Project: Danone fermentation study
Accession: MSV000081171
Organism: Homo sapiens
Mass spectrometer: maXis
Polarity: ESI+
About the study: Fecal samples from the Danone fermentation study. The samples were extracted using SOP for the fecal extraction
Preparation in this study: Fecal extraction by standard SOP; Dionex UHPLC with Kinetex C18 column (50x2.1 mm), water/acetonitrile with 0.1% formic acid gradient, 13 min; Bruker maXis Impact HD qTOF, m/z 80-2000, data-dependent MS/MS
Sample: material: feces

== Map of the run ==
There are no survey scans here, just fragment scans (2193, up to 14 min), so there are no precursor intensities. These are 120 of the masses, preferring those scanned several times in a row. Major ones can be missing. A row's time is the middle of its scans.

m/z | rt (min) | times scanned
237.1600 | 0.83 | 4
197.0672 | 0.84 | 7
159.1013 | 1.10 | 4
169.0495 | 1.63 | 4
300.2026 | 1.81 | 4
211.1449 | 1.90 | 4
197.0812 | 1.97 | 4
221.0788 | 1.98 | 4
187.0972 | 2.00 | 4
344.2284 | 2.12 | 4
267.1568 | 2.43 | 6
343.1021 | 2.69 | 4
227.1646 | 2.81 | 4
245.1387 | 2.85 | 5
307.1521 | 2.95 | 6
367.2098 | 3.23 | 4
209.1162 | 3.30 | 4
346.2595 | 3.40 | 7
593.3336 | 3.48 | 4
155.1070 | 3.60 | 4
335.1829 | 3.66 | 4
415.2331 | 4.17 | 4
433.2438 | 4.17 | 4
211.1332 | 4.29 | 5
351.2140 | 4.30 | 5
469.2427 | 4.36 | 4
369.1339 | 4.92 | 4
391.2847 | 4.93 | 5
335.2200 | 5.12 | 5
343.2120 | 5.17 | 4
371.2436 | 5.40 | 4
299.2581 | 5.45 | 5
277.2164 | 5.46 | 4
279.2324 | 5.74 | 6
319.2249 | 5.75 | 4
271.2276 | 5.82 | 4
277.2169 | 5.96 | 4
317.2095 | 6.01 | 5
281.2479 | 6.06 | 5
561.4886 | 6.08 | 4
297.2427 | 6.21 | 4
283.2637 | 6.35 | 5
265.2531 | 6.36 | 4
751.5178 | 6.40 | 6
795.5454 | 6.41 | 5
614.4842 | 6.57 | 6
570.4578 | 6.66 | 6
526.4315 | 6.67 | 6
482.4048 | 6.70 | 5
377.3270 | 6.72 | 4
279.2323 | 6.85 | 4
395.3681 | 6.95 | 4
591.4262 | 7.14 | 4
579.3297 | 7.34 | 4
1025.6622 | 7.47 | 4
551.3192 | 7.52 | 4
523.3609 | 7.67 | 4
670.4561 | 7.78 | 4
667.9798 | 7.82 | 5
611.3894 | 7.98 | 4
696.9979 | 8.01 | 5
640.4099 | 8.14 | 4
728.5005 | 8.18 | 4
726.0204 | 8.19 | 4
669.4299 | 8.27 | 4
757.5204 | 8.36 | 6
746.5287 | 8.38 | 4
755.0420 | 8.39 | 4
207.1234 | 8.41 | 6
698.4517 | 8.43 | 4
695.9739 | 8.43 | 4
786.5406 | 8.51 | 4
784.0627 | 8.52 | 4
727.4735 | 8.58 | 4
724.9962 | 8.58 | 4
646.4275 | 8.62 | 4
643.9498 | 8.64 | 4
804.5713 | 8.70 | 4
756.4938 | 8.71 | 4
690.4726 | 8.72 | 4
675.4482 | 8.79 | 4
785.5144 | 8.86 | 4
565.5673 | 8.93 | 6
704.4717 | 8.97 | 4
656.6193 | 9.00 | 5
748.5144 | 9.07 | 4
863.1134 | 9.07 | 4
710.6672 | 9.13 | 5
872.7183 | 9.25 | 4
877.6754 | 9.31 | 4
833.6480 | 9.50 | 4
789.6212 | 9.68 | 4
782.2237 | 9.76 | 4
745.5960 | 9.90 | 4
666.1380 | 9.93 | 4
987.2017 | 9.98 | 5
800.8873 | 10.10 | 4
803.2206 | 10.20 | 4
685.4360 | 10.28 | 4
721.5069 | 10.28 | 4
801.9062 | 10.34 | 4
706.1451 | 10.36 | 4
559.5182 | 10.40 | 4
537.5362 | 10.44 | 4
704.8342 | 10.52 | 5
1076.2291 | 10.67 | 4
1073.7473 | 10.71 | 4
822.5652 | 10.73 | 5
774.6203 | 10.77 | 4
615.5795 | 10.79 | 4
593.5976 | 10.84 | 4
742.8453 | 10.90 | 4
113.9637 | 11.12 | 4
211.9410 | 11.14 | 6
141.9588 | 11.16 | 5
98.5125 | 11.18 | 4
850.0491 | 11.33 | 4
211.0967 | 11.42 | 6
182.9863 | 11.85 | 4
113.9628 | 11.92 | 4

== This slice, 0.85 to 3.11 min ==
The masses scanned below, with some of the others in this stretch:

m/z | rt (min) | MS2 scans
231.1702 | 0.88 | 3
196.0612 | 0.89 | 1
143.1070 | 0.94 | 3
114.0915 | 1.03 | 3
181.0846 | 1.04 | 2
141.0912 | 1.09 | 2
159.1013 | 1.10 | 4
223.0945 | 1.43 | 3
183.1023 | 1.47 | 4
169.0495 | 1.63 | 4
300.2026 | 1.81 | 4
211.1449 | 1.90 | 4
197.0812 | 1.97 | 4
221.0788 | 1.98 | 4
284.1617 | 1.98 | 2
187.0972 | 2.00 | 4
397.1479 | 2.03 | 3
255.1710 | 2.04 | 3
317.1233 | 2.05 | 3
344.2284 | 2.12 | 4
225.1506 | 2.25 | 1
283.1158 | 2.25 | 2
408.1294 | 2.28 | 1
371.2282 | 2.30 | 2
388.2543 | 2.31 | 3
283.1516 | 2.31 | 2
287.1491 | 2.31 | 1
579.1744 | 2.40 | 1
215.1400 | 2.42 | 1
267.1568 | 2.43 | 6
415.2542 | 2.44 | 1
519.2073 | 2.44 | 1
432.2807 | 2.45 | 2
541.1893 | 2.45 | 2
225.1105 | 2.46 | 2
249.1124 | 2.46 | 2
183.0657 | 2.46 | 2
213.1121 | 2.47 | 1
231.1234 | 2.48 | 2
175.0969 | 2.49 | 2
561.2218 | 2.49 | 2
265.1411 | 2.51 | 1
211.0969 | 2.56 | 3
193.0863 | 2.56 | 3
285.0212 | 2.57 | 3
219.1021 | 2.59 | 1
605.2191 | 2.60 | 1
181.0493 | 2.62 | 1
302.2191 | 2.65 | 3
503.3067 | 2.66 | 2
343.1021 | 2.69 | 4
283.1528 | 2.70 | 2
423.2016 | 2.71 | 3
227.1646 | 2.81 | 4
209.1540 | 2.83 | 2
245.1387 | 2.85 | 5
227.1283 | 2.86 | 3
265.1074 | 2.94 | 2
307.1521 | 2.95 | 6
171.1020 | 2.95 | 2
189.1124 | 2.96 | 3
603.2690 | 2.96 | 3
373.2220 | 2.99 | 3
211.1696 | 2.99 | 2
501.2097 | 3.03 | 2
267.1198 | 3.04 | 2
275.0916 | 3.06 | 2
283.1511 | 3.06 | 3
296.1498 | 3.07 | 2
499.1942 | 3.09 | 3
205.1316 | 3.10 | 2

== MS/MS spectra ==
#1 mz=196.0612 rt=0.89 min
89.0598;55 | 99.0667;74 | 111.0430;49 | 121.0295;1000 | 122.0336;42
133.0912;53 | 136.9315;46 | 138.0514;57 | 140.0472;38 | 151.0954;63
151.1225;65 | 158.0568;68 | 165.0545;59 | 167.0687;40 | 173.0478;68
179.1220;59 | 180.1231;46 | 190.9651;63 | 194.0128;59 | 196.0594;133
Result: Losses from the precursor: C2H5NO2 to 121.0295. Low-mass fragments fit 99.0667 C3H7N4+.

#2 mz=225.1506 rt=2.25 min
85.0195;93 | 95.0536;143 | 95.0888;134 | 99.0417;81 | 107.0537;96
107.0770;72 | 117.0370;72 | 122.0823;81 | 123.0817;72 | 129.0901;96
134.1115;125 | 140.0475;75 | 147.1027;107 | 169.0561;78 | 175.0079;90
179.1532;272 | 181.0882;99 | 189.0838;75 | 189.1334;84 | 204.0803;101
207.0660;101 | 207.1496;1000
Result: Losses from the precursor: C6H6 to 147.1027.

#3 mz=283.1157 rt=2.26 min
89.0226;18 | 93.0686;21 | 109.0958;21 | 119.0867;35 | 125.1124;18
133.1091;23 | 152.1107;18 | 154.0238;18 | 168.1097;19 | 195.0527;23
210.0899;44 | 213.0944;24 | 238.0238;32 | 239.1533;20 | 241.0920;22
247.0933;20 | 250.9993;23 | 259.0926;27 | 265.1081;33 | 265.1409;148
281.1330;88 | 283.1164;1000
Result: Ion formula probably C12H20NaO6+.

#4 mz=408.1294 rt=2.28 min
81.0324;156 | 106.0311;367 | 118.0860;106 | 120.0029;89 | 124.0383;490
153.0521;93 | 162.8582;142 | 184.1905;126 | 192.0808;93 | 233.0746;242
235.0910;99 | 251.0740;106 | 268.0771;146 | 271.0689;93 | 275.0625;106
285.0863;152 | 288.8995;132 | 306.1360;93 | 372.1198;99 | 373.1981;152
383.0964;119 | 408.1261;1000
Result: Low-mass fragments fit 118.0860 C5H12NO2+.

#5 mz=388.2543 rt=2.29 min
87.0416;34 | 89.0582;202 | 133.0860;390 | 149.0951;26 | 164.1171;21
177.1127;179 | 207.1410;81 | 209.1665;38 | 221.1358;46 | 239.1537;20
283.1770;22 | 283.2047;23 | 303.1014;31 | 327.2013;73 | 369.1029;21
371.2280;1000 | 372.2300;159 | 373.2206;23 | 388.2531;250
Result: [M+NH4]+ of C16H34O9, probably Octaethylene glycol, OCCOCCOCCOCCOCCOCCOCCOCCO. This scan alone may not settle the call.
Peak formulas, by exact mass:
388.2531 = precursor
371.2280 = C16H35O9+ (NH3 lost)
327.2013 = C14H31O8+ (piece *OCCOCCOCCOCCOCCOCCOCCO)
177.1127 = C8H17O4+ (piece *CCOCCOCCOCCO)
133.0860 = C6H13O3+ (piece *CCOCCOCCO)
Chance of each structure for C16H34O9 [M+NH4]+:
78% Octaethylene glycol, OCCOCCOCCOCCOCCOCCOCCOCCO
22% not listed

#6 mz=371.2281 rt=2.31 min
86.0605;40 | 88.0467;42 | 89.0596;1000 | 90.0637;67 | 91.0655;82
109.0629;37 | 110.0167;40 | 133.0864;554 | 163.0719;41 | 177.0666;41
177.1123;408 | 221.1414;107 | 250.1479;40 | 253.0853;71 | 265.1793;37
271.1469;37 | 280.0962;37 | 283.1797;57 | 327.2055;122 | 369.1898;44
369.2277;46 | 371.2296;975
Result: Appears at about the same time as scan 5, and the two masses fit one molecule, C16H34O9, as [M+NH4]+ there and [M+H]+ here. So this ion is probably C16H35O9+.
Peak formulas, by exact mass:
371.2296 = precursor
177.1123 = C8H17O4+
133.0864 = C6H13O3+
89.0596 = C4H9O2+

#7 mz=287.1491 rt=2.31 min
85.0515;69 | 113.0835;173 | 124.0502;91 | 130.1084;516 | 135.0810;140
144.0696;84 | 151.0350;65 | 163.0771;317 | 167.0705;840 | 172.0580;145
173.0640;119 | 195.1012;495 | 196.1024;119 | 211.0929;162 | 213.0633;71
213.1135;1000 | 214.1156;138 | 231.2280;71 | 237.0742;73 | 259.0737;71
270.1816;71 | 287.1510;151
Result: Likely formula C14H22O6 ([M+H]+, ion C14H23O6+).

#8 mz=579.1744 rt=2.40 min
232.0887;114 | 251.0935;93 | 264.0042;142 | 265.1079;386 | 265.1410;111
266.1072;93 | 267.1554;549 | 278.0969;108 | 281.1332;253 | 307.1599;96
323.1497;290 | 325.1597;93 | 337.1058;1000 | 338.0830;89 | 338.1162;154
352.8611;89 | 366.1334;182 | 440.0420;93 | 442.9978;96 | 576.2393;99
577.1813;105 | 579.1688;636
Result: Ion formula probably C27H31O14+. This scan alone may not settle the call.

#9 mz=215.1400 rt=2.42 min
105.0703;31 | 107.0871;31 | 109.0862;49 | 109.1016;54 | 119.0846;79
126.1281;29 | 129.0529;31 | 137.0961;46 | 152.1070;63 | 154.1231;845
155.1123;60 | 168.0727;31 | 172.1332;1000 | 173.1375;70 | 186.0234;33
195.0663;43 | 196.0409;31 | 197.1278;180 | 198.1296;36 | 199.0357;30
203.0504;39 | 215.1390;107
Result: Likely formula C10H18N2O3 ([M+H]+, ion C10H19N2O3+).
Peak formulas, by exact mass:
215.1390 = precursor
197.1278 = C10H17N2O2+ (H2O lost)
172.1332 = C9H18NO2+ (HNCO lost)
154.1231 = C9H16NO+ (CH3NO2 lost)
152.1070 = C9H14NO+ (CH5NO2 lost)
137.0961 = C9H13O+ (CH6N2O2 lost)
109.1016 = C8H13+
Chance of each structure for C10H18N2O3 [M+H]+:
38% Dethiobiotin, CC1NC(=O)NC1CCCCCC(=O)O
16% 2-[1-[(carbamoylamino)methyl]cyclohexyl]acetic acid, NC(=O)NCC1(CC(=O)O)CCCCC1
46% not listed

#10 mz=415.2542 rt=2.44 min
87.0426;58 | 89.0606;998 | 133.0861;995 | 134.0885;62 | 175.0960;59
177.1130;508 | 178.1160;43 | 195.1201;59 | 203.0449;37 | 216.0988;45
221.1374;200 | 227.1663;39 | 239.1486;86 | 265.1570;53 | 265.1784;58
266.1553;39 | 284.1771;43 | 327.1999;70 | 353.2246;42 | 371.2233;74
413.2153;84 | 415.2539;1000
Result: [M+H]+ of C18H38O10, probably Nonaethylene glycol, OCCOCCOCCOCCOCCOCCOCCOCCOCCO. This scan alone may not settle the call.
Peak formulas, by exact mass:
415.2539 = precursor
239.1486 = C10H23O6+ (piece *OCCOCCOCCOCCOCCO)
177.1130 = C8H17O4+ (piece *CCOCCOCCOCCO)
175.0960 = C8H15O4+
133.0861 = C6H13O3+ (piece *CCOCCOCCO)
89.0606 = C4H9O2+ (piece *CCOCCO)
Chance of each structure for C18H38O10 [M+H]+:
90% Nonaethylene glycol, OCCOCCOCCOCCOCCOCCOCCOCCOCCO
10% not listed

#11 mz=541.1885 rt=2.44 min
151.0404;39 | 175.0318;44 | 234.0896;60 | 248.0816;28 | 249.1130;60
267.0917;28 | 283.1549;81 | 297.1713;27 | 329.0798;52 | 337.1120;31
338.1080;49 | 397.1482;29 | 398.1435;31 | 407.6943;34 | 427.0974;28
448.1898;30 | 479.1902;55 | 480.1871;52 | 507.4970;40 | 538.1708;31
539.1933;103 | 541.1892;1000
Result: The ion is C23H34NaO13+. This ion alone may not settle the call.

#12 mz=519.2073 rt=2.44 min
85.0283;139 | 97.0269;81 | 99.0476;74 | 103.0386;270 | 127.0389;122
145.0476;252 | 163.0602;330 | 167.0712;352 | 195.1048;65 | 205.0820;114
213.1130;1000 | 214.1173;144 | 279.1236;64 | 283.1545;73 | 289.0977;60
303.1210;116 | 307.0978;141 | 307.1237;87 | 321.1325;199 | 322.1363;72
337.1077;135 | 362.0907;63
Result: Likely formula C23H34O13 ([M+H]+, ion C23H35O13+). Likely class: Saccharolipids.
Peak formulas, by exact mass:
321.1325 = C17H21O6+
283.1545 = C15H23O5+
279.1236 = C15H19O5+
213.1130 = C11H17O4+
167.0712 = C9H11O3+
163.0602 = C6H11O5+
127.0389 = C6H7O3+
103.0386 = C4H7O3+
85.0283 = C4H5O2+
Chance of each structure for C23H34O13 [M+H]+:
16% COc1cc(CCCO)cc(OC)c1OC1OC(COC(=O)CC(C)(O)CC(=O)O)C(O)C(O)C1O (in silico)
84% not listed

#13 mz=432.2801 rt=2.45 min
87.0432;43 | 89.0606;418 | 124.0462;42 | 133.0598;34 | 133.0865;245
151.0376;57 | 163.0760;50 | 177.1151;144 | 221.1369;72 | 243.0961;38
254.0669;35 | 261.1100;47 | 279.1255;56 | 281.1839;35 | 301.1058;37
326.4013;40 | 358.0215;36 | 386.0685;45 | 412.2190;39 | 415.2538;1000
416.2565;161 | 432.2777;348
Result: Appears at about the same time as scan 10, and together they fit one molecule, C18H38O10, as [M+H]+ there and [M+NH4]+ here. [M+NH4]+ of C18H38O10, probably Nonaethylene glycol, OCCOCCOCCOCCOCCOCCOCCOCCOCCO.
Peak formulas, by exact mass:
432.2777 = precursor
415.2538 = C18H39O10+ (NH3 lost)
177.1151 = C11H15NO+•
163.0760 = C10H11O2+
133.0865 = C6H13O3+ (piece *CCOCCOCCO)
89.0606 = C4H9O2+ (piece *CCOCCO)
87.0432 = C4H7O2+
Chance of each structure for C18H38O10 [M+NH4]+:
82% Nonaethylene glycol, OCCOCCOCCOCCOCCOCCOCCOCCOCCO
18% not listed

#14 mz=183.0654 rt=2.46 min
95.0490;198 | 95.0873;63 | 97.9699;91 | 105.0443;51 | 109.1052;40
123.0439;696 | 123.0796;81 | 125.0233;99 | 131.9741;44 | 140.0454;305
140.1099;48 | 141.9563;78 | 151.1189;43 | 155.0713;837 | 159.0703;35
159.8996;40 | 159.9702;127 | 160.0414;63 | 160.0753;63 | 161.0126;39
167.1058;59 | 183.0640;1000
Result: Tentatively Syringaldehyde, COc1cc(C=O)cc(OC)c1O (C9H10O4, [M+H]+). This scan alone may not settle the call.
Peak formulas, by exact mass:
155.0713 = C8H11O3+ (CO lost)
125.0233 = C6H5O3+ (C3H6O lost)
123.0439 = C7H7O2+ (C2H4O2 lost)
95.0490 = C6H7O+ (C3H4O3 lost)
Chance of each structure for C9H10O4 [M+H]+:
66% Syringaldehyde, COc1cc(C=O)cc(OC)c1O
34% not listed

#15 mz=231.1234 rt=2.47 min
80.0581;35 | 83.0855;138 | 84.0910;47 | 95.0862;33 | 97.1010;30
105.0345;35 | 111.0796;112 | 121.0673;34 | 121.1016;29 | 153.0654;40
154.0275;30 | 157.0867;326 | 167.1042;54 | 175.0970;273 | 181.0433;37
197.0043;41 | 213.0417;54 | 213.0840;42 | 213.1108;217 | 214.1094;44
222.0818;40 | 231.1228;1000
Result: Ion formula probably C11H19O5+.
Peak formulas, by exact mass:
231.1228 = precursor
175.0970 = C8H15O4+ (C3H4O lost)
157.0867 = C8H13O3+ (C3H6O2 lost)
121.1016 = C9H13+
111.0796 = C7H11O+
105.0345 = C7H5O+
97.1010 = C7H13+
95.0862 = C7H11+
83.0855 = C6H11+

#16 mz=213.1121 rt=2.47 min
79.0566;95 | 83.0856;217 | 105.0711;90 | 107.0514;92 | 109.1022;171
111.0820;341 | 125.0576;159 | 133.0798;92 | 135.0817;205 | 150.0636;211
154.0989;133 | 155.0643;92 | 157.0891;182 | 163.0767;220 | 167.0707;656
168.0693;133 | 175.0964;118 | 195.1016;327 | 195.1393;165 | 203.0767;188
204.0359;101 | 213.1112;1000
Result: Likely formula C11H16O4 ([M+H]+, ion C11H17O4+).

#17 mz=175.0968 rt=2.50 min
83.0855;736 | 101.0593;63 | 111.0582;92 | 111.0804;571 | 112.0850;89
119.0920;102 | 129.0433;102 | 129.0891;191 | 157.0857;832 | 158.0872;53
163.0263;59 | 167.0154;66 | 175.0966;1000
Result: [M+H]+ of C8H14O4; a weak lead is Suberic acid, O=C(O)CCCCCCC(=O)O or something close to it. Likely class: Fatty Acyls.
Peak formulas, by exact mass:
175.0966 = precursor
157.0857 = C8H13O3+ (H2O lost)
111.0804 = C7H11O+ (CH2O2 + H2O lost)
101.0593 = C5H9O2+ (C3H6O2 lost)
83.0855 = C6H11+ (C2H4O4 lost)
Chance of each structure for C8H14O4 [M+H]+:
38% Suberic acid, O=C(O)CCCCCCC(=O)O
62% not listed

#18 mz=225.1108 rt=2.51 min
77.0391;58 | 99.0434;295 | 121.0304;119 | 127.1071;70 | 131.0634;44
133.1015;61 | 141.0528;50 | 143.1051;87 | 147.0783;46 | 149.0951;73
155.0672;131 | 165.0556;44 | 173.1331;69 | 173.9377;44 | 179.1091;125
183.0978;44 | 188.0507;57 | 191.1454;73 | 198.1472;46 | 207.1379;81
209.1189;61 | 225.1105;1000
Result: Ion formula probably C10H18NaO4+. This scan alone may not settle the call.

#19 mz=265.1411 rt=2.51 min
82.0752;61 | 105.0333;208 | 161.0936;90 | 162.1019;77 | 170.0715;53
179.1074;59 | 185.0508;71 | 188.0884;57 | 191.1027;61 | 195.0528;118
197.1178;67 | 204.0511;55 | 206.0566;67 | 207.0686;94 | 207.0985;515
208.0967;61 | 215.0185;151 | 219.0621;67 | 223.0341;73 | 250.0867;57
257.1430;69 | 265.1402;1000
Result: Ion formula probably C13H22NaO4+.

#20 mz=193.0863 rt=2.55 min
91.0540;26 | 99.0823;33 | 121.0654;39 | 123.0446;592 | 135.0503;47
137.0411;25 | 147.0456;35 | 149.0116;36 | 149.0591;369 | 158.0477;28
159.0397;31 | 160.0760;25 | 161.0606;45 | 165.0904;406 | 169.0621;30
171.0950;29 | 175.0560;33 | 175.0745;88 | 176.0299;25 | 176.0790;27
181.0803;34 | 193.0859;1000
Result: Likely formula C11H14O4 ([M+H-H2O]+, ion C11H13O3+). This scan alone may not settle the call.
Peak formulas, by exact mass:
193.0859 = precursor
165.0904 = C10H13O2+ (CO lost)
161.0606 = C10H9O2+ (CH4O lost)
149.0591 = C9H9O2+ (C2H4O lost)
123.0446 = C7H7O2+ (C4H6O lost)
121.0654 = C8H9O+ (C3H4O2 lost)
91.0540 = C7H7+
Chance of each structure for C11H14O4 [M+H-H2O]+:
34% O=C(O)CCCCc1cc(O)cc(O)c1
8% 5-34DiHydroxyPhenylValeric acid, O=C(O)CCCCc1ccc(O)c(O)c1
3% 4-(2,4-dihydroxyphenyl)pentanoic acid, CC(CCC(=O)O)c1ccc(O)cc1O
55% not listed

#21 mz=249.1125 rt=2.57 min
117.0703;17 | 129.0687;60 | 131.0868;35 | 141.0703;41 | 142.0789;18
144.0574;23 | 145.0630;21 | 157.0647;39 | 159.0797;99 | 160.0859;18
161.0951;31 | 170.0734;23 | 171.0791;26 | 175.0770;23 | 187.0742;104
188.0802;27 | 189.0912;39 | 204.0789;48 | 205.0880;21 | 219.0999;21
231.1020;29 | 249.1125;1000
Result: The ion is C14H17O4+. This scan alone may not settle the call.

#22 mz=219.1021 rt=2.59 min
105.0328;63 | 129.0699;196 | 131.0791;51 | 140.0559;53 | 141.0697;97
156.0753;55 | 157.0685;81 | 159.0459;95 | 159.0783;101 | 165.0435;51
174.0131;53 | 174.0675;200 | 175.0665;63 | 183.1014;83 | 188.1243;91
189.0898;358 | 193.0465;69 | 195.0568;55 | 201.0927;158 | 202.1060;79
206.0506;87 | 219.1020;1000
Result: Ion formula probably C13H15O3+.

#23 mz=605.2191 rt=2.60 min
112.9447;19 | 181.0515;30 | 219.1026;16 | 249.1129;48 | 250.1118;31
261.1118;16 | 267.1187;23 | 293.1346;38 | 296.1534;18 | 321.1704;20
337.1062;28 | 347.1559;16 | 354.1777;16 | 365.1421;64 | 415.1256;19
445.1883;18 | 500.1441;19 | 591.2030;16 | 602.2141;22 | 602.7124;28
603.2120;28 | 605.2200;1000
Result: Ion formula probably C28H38NaO13+. This scan alone may not settle the call.

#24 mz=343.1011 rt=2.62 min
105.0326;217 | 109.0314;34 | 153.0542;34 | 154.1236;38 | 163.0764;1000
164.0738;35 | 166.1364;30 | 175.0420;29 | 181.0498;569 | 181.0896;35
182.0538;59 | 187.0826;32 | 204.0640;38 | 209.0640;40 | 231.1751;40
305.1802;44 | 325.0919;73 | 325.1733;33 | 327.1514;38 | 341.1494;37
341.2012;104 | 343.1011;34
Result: Likely formula C15H20O10 ([M+H-H2O]+, ion C15H19O9+). This scan alone may not settle the call.
Peak formulas, by exact mass:
343.1011 = precursor
325.0919 = C15H17O8+ (H2O lost)
181.0498 = C9H9O4+
163.0764 = C10H11O2+
Chance of each structure for C15H20O10 [M+H-H2O]+:
34% COc1cc(C(=O)OCC2OC(O)C(O)C(O)C2O)cc(OC)c1O
6% Benzoic acid + 1O, 2MeO, O-Hex, COc1cc(C(=O)OC2OC(CO)C(O)C(O)C2O)cc(OC)c1O
3% COc1cc(C(=O)OC2C(O)OC(CO)C(O)C2O)cc(OC)c1O
57% not listed

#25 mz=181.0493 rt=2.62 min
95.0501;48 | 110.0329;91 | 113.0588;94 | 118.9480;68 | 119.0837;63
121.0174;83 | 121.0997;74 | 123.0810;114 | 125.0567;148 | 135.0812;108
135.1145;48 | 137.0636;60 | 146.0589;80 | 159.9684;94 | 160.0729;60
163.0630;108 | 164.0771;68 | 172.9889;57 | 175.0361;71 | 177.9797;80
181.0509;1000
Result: Ion formula probably C9H9O4+. This scan alone may not settle the call.

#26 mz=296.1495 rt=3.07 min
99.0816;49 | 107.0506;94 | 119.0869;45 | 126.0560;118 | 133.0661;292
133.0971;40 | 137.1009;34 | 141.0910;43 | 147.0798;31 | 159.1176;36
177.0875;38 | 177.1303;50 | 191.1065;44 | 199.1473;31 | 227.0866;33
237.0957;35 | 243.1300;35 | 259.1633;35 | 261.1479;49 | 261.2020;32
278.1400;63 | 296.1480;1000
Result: Ion formula probably C15H22NO5+.

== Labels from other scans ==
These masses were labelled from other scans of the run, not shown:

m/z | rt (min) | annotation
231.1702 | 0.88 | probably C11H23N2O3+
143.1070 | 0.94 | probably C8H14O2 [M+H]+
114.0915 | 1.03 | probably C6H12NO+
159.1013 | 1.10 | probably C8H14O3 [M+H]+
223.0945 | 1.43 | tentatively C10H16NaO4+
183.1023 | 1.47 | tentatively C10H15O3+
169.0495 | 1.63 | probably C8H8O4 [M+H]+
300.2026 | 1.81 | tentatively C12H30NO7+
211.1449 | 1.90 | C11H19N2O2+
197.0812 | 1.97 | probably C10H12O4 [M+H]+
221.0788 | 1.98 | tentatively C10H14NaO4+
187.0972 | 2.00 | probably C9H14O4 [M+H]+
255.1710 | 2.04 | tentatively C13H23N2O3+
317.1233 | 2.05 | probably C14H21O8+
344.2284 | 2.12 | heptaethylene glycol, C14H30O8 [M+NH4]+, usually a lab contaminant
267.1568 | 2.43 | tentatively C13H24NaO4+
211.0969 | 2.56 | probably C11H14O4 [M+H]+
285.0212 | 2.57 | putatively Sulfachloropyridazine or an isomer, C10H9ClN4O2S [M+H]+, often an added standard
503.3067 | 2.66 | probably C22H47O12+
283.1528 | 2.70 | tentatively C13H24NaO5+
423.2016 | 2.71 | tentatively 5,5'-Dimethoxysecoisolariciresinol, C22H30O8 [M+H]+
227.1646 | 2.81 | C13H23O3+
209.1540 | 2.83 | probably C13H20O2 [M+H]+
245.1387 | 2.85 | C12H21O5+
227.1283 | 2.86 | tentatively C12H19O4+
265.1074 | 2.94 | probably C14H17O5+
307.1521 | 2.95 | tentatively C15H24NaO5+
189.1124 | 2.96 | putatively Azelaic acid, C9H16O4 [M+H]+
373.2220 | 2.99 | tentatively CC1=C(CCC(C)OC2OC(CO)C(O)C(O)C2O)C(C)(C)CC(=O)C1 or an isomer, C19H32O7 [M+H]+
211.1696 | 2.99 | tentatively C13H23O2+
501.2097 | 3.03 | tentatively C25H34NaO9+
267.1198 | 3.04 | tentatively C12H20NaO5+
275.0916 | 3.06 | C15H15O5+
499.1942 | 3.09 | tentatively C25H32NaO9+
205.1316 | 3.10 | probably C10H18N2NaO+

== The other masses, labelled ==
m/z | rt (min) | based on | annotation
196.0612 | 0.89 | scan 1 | unknown
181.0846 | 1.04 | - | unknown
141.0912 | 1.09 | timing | probably [M+H-H2O]+ of the molecule that gives 159.1013 (C8H14O3)
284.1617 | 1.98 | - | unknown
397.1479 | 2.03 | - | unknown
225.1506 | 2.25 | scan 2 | unknown
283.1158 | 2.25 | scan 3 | tentatively C12H20NaO6+
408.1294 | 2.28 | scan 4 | unknown
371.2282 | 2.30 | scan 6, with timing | probably [M+H]+ of the molecule that gives 388.2543 (likely Octaethylene glycol), usually a lab contaminant
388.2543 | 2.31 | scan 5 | likely Octaethylene glycol, C16H34O9 [M+NH4]+, usually a lab contaminant
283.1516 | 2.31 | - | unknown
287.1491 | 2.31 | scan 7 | probably C14H22O6 [M+H]+
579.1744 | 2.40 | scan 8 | tentatively C27H31O14+
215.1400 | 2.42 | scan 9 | probably C10H18N2O3 [M+H]+
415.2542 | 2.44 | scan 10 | likely Nonaethylene glycol, C18H38O10 [M+H]+, usually a lab contaminant
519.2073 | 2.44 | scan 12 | probably C23H34O13 [M+H]+
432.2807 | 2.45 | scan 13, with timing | probably [M+NH4]+ of the molecule that gives 415.2542 (likely Nonaethylene glycol), usually a lab contaminant
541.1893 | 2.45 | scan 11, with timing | probably [M+Na]+ of the molecule that gives 519.2073 (C23H34O13)
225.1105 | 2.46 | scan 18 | tentatively C10H18NaO4+
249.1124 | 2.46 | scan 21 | probably C14H17O4+
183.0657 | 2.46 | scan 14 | tentatively Syringaldehyde, C9H10O4 [M+H]+
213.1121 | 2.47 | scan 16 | probably C11H16O4 [M+H]+
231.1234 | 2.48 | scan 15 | tentatively C11H19O5+
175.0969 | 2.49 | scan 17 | tentatively Suberic acid or an isomer, C8H14O4 [M+H]+
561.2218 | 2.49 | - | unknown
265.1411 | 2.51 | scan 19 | tentatively C13H22NaO4+
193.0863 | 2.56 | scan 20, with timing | probably [M+H-H2O]+ of the molecule that gives 211.0969 (C11H14O4)
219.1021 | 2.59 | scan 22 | tentatively C13H15O3+
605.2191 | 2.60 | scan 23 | tentatively C28H38NaO13+
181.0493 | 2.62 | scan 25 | tentatively C9H9O4+
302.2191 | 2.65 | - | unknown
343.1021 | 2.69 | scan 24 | probably C15H20O10 [M+H-H2O]+
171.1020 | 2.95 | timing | probably [M+H-H2O]+ of the molecule that gives 189.1124 (putatively Azelaic acid)
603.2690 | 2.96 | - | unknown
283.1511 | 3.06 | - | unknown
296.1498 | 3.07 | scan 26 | tentatively C15H22NO5+

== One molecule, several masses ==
- At 1.10 min, 2 masses probably come from one molecule, C8H14O3: 159.1013 [M+H]+ and 141.0912 [M+H-H2O]+.
- At 2.31 min, 2 masses probably come from one molecule, likely Octaethylene glycol (C16H34O9), usually a lab contaminant: 388.2543 [M+NH4]+ and 371.2282 [M+H]+.
- At 2.44 min, 2 masses probably come from one molecule, likely Nonaethylene glycol (C18H38O10), usually a lab contaminant: 415.2542 [M+H]+ and 432.2807 [M+NH4]+.
- At 2.44 min, 2 masses probably come from one molecule, C23H34O13: 519.2073 [M+H]+ and 541.1893 [M+Na]+.
- At 2.56 min, 2 masses probably come from one molecule, C11H14O4: 211.0969 [M+H]+ and 193.0863 [M+H-H2O]+.
- At 2.96 min, 2 masses probably come from one molecule, putatively Azelaic acid (C9H16O4): 189.1124 [M+H]+ and 171.1020 [M+H-H2O]+.